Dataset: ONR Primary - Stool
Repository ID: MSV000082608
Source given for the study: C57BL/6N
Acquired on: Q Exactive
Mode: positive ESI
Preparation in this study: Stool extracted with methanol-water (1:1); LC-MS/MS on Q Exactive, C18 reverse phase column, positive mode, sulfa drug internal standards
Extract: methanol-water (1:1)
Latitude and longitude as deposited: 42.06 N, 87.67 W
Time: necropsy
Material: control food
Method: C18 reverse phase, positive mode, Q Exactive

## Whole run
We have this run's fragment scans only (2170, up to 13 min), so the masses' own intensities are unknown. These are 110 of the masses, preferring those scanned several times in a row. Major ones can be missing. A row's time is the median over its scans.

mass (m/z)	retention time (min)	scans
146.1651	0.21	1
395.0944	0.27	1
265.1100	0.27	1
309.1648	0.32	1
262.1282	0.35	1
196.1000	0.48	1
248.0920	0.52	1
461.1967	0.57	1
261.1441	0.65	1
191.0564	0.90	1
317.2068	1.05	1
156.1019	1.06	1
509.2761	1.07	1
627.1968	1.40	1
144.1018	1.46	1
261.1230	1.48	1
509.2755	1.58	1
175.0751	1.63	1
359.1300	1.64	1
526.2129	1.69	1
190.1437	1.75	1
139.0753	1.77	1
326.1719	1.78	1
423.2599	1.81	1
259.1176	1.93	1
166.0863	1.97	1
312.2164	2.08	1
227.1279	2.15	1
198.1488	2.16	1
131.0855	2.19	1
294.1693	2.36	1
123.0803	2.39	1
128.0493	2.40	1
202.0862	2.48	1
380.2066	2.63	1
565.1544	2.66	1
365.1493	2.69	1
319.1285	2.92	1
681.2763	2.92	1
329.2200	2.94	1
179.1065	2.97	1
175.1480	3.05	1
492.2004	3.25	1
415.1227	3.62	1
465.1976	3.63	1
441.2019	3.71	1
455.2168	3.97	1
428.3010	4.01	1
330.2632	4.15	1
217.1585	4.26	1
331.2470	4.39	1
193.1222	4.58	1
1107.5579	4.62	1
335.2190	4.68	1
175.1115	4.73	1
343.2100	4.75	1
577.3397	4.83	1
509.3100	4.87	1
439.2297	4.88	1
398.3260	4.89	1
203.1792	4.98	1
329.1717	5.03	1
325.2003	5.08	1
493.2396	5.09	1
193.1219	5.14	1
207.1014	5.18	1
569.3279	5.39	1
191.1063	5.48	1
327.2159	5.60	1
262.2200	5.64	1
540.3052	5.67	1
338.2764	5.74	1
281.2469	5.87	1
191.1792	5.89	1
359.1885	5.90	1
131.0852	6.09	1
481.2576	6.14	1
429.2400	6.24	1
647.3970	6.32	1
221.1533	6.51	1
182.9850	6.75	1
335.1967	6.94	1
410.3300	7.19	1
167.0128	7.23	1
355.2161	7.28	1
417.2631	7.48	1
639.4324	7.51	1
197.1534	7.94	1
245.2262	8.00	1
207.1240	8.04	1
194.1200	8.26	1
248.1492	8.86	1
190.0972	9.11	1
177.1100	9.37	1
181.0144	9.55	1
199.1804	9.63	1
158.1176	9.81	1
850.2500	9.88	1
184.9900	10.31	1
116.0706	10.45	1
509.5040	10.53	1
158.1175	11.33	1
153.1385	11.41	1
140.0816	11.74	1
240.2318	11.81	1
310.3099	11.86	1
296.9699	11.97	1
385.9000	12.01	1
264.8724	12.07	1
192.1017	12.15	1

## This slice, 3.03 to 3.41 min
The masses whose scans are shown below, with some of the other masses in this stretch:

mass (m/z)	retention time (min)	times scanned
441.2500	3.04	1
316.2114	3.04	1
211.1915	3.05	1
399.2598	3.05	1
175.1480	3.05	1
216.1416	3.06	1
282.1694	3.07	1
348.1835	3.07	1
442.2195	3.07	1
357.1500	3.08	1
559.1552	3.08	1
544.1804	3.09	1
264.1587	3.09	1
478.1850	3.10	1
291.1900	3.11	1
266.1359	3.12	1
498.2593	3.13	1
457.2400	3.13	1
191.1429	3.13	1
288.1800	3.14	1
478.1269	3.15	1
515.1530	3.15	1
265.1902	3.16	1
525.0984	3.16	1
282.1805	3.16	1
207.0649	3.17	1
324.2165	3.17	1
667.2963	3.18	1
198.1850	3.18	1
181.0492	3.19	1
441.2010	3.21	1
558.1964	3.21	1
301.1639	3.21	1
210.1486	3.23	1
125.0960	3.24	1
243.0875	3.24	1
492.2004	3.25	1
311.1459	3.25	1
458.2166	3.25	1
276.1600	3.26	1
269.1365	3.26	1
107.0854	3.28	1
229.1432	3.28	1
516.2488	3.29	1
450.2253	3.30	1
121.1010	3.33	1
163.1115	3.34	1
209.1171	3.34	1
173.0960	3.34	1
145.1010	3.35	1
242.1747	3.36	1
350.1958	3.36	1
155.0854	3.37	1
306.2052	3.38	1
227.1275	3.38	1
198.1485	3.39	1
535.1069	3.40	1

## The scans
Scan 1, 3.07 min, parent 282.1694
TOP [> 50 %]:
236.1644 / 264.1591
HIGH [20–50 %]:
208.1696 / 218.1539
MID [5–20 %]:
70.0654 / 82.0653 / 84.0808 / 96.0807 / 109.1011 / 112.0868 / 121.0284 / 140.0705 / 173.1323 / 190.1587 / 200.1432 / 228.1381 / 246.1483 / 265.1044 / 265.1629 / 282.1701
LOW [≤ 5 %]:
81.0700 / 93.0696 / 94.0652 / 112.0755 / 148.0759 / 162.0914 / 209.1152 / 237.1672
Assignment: Likely formula C15H23NO4 ([M+H]+, ion C15H24NO4+).
Structure candidates for C15H23NO4 [M+H]+, most likely first: Myxofacycline C, CC(C)CCCCC(=O)c1cc(CCCC(=O)O)no1 0.09; CCC1C(=O)NC(C=O)(C(O)C2C=CCCC2)C1(C)O 0.07; Dainic Acid A, CC(C)=CCC=C(C)C1CNC(C(=O)O)C1CC(=O)O 0.06; CC12OC(=O)C1(CC1CCCCC1)NC(=O)C2CCO (in silico) 0.04; CC=CCCCCC(O)C12NC(=O)C(C)C1(C)OC2=O 0.04; other 0.70

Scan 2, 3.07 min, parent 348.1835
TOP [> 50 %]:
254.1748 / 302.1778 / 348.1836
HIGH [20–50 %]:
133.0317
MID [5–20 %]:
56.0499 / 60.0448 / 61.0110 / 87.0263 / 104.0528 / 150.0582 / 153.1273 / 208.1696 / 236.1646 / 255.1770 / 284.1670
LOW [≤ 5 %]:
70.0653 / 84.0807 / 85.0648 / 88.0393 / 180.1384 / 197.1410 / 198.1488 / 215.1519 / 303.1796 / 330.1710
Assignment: Likely formula C16H29NO5S ([M+H]+, ion C16H30NO5S+).
Structure candidates for C16H29NO5S [M+H]+, most likely first: CSCCC(NC(=O)CCCCCCCCCC(=O)O)C(=O)O (in silico) 0.14; other 0.86

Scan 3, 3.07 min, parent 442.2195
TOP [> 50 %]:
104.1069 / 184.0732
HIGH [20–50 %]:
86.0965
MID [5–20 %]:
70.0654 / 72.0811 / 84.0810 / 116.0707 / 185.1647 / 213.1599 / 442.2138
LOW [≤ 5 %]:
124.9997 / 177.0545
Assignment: Likely formula C18H36NO9P ([M+H]+, ion C18H37NO9P+).

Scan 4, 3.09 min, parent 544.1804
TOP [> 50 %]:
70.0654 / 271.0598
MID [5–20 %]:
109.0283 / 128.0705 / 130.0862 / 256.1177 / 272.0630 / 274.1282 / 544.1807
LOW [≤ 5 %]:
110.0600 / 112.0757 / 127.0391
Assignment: Ion formula C27H30NO11+; adduct and structure open.

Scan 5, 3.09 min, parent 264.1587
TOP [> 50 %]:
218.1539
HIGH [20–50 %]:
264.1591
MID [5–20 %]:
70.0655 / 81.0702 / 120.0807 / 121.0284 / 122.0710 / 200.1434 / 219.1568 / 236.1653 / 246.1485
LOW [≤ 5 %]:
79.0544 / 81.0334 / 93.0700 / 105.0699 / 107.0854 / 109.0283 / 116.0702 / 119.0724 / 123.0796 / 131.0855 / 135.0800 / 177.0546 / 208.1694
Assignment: Elutes with scan 1, and the two masses fit one molecule, C15H23NO4, as [M+H]+ there and [M+H-H2O]+ here. The ion is then C15H22NO3+.

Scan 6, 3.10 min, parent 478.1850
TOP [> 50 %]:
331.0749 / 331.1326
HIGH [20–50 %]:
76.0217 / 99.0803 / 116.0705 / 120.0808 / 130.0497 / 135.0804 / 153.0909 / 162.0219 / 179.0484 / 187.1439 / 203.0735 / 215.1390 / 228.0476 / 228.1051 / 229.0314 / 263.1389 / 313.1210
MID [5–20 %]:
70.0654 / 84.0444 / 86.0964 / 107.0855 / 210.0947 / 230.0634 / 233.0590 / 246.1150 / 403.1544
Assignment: Likely formula C19H31N3O9S ([M+H]+, ion C19H32N3O9S+).
Structure candidates for C19H31N3O9S [M+H]+, most likely first: CCCCCC(=O)CC(SCC(NC(=O)CCC(N)C(=O)O)C(=O)NCC(=O)O)C(=O)O (in silico) 0.06; CCCCCC(=O)C(CC(=O)O)SCC(NC(=O)CCC(N)C(=O)O)C(=O)NCC(=O)O (in silico) 0.04; other 0.90

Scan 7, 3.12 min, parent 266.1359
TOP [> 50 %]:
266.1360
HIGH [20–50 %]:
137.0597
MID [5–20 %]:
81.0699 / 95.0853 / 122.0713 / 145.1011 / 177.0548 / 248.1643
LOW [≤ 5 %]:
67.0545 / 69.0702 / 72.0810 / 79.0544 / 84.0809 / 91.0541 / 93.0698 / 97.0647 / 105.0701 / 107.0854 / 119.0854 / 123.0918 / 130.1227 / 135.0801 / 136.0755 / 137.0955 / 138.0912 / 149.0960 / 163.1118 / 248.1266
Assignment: Losses from the precursor: H2O to 248.1266. By mass alone: 122.0713 C6H8N3+, 107.0854 C8H11+, 95.0853 C7H11+, 81.0699 C6H9+, 69.0702 C5H9+.

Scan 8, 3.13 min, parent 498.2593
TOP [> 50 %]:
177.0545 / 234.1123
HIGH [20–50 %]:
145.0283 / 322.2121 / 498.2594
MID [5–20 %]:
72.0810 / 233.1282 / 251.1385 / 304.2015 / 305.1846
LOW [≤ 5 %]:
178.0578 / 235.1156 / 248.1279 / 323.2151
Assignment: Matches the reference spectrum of Di-feruloyl-spermidine. Formula C27H35N3O6, ion [M+H]+, structure COc1cc(C=CC(=O)NCCCCNCCCNC(=O)C=Cc2ccc(O)c(OC)c2)ccc1O.

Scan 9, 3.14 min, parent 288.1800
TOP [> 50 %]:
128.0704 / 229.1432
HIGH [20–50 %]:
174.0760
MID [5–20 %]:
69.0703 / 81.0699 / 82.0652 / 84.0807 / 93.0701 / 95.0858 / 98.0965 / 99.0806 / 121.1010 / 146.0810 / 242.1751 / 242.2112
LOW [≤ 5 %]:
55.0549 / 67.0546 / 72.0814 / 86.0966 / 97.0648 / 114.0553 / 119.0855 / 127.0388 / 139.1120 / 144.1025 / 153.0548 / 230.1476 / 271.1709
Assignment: Losses from the precursor: CH2O2 to 242.1751. Likely formula C14H25NO5 ([M+H]+, ion C14H26NO5+). This scan alone may not settle the call.
Structure candidates for C14H25NO5 [M+H]+, most likely first: O=C(O)CCCCCCCC(=O)CCC(=O)NCCO 0.25; other 0.75

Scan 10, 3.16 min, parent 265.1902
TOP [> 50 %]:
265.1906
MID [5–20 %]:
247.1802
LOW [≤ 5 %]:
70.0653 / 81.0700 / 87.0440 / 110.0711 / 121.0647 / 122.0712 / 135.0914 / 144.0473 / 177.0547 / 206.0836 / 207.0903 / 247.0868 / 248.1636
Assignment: Ion formula C15H25N2O2+; adduct and structure open.
Structure candidates, most likely first: Ketobemidone, CCC(=O)C1(c2cccc(O)c2)CCN(C)CC1 as [M+NH4]+ 0.24; Methoxetamine, CCNC1(c2cccc(OC)c2)CCCCC1=O as [M+NH4]+ 0.12; Sophoranol, O=C1CCCC2C3CCCN4CCCC(O)(CN12)C34 as [M+H]+ 0.05; O=C1CCCC2(O)C3CCCN4CCCC(CN12)C34 as [M+H]+ 0.05; 6.beta.-Hydroxylupanine, O=C1CCCC2C3CC(C4CCCCN4C3)C(O)N12 as [M+H]+ 0.05; other 0.49

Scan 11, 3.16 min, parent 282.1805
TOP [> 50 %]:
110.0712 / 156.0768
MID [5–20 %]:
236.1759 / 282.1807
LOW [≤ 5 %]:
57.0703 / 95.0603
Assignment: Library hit: CCCCCCCC(=O)NC(Cc1c[nH]cn1)C(=O)O; C14H23N3O3; [M+H]+. Ambiguous: His-C8:0 (CCCCCCCC(=O)NC(Cc1ncc[nH]1)C(=O)O) fits too.

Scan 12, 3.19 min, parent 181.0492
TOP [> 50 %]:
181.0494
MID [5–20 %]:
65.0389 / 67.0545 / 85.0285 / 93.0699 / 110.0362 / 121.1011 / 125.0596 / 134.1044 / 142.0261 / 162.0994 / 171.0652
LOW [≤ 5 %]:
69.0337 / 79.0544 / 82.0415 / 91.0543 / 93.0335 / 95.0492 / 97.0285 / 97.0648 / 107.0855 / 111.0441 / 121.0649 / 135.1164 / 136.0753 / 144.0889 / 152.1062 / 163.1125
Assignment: Ion formula C9H9O4+; adduct and structure open.

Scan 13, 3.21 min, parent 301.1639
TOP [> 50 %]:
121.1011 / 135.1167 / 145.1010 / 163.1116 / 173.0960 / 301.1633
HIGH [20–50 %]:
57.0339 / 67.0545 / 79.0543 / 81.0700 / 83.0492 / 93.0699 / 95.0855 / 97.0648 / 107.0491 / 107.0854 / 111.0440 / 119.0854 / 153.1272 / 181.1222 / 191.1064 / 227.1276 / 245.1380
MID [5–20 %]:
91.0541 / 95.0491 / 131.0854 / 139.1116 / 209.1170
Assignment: Ion formula C15H25O6+; adduct and structure open.

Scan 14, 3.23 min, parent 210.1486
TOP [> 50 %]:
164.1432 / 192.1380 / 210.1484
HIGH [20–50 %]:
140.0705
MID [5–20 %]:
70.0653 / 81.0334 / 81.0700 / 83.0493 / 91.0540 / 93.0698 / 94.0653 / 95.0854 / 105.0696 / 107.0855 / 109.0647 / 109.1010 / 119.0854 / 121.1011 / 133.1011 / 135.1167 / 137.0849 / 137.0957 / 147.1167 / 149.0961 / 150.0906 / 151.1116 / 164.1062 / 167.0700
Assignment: Likely formula C12H19NO2 ([M+H]+, ion C12H20NO2+).

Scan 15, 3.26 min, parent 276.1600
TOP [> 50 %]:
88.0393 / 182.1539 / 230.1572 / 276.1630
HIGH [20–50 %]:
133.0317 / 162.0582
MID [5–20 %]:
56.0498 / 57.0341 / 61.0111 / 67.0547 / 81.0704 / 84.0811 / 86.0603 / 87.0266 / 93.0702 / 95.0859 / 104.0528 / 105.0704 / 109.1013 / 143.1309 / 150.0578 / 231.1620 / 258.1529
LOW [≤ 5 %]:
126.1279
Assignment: By mass alone: 109.1013 C8H13+, 105.0704 C8H9+, 88.0393 C3H6NO2+, 86.0603 C4H8NO+, 56.0498 C3H6N+.

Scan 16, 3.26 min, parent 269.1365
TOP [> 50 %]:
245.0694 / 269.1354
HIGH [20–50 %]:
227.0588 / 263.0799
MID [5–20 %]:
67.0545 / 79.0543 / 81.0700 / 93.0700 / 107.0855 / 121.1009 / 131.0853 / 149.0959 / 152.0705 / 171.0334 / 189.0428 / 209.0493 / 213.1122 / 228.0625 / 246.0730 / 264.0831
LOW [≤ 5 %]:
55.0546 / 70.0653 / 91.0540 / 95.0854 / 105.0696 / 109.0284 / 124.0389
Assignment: By mass alone: 149.0959 C10H13O+, 131.0853 C10H11+, 121.1009 C9H13+, 93.0700 C7H9+, 81.0700 C6H9+.

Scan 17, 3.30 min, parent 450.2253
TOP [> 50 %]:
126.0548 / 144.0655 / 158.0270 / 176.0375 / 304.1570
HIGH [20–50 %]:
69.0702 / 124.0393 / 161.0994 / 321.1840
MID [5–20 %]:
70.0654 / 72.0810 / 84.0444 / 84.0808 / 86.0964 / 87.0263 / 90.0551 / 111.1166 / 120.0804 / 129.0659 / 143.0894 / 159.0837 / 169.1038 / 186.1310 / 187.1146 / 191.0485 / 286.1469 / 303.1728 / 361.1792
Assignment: Losses from the precursor: C5H7NO3 to 321.1840. Likely formula C19H35N3O7S ([M+H]+, ion C19H36N3O7S+).

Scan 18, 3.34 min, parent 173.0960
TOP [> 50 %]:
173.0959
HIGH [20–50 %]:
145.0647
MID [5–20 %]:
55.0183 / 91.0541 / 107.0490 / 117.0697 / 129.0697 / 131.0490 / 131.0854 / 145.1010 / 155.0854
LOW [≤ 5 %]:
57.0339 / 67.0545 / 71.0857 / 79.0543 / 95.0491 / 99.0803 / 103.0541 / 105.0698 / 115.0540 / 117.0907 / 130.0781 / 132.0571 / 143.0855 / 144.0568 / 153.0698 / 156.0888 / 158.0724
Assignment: Ion formula C12H13O+; adduct and structure open.

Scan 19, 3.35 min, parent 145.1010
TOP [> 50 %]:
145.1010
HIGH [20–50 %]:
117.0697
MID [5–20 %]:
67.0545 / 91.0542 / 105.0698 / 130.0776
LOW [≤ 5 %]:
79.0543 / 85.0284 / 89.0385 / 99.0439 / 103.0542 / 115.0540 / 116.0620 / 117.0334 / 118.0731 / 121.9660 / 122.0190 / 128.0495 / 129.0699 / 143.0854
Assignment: Ion formula C11H13+; adduct and structure open.

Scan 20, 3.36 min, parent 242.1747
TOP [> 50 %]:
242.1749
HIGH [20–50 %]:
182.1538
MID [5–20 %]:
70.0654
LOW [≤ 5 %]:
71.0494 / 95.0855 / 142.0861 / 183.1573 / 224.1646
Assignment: Likely formula C13H23NO3 ([M+H]+, ion C13H24NO3+).

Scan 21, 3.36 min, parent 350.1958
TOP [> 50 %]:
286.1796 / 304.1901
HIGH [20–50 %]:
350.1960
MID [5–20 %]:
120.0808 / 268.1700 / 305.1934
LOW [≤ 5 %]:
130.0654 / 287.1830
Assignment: Likely formula C19H27NO5 ([M+H]+, ion C19H28NO5+).

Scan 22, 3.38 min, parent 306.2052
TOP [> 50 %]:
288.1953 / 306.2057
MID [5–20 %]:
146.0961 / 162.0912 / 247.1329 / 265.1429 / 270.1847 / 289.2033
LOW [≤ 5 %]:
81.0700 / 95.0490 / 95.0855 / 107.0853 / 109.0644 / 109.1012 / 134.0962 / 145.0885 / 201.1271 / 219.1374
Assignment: Ion formula C18H28NO3+; adduct and structure open.

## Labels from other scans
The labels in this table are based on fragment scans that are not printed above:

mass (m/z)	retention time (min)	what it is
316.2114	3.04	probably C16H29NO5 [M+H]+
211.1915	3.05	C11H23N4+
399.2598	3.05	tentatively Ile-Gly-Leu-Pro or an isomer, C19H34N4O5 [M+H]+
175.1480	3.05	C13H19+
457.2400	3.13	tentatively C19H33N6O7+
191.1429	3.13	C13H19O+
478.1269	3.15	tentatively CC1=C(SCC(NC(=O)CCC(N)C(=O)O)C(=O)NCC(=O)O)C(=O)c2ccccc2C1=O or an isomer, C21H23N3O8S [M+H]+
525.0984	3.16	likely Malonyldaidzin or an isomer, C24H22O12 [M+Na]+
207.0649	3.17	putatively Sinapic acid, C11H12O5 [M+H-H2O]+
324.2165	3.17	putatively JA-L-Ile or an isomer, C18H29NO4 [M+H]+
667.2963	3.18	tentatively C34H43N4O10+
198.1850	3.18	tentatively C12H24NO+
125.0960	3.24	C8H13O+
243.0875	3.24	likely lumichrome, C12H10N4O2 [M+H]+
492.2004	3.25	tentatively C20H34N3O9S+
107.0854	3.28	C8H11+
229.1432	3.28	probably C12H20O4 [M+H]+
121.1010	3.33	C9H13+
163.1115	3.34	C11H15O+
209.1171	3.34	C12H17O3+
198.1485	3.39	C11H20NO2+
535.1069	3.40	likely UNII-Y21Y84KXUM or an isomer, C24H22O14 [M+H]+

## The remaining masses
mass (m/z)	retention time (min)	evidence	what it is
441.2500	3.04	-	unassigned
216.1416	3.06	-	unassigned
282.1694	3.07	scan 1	probably C15H23NO4 [M+H]+
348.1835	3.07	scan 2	probably C16H29NO5S [M+H]+
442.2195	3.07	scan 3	probably C18H36NO9P [M+H]+
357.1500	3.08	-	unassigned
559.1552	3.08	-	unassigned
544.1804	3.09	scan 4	C27H30NO11+
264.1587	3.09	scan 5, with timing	probably [M+H-H2O]+ of the molecule that gives 282.1694 (C15H23NO4)
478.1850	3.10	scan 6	probably C19H31N3O9S [M+H]+
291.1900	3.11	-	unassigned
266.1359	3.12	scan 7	unassigned
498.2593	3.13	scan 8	putatively Di-feruloyl-spermidine, C27H35N3O6 [M+H]+
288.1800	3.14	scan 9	probably C14H25NO5 [M+H]+
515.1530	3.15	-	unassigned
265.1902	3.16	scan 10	C15H25N2O2+
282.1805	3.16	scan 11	putatively CCCCCCCC(=O)NC(Cc1c[nH]cn1)C(=O)O or an isomer, C14H23N3O3 [M+H]+
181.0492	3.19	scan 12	C9H9O4+
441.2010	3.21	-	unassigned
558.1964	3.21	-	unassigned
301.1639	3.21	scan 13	C15H25O6+
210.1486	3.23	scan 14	probably C12H19NO2 [M+H]+
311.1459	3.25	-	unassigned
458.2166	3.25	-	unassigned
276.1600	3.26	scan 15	unassigned
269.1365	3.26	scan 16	unassigned
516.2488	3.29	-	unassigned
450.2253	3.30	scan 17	probably C19H35N3O7S [M+H]+
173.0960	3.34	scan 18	C12H13O+
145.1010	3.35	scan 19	C11H13+
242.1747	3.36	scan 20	probably C13H23NO3 [M+H]+
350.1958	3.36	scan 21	probably C19H27NO5 [M+H]+
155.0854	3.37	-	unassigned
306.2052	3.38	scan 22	C18H28NO3+
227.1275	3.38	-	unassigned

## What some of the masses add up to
- At 3.07 min, 2 masses probably come from one molecule, C15H23NO4: 282.1694 [M+H]+ and 264.1587 [M+H-H2O]+.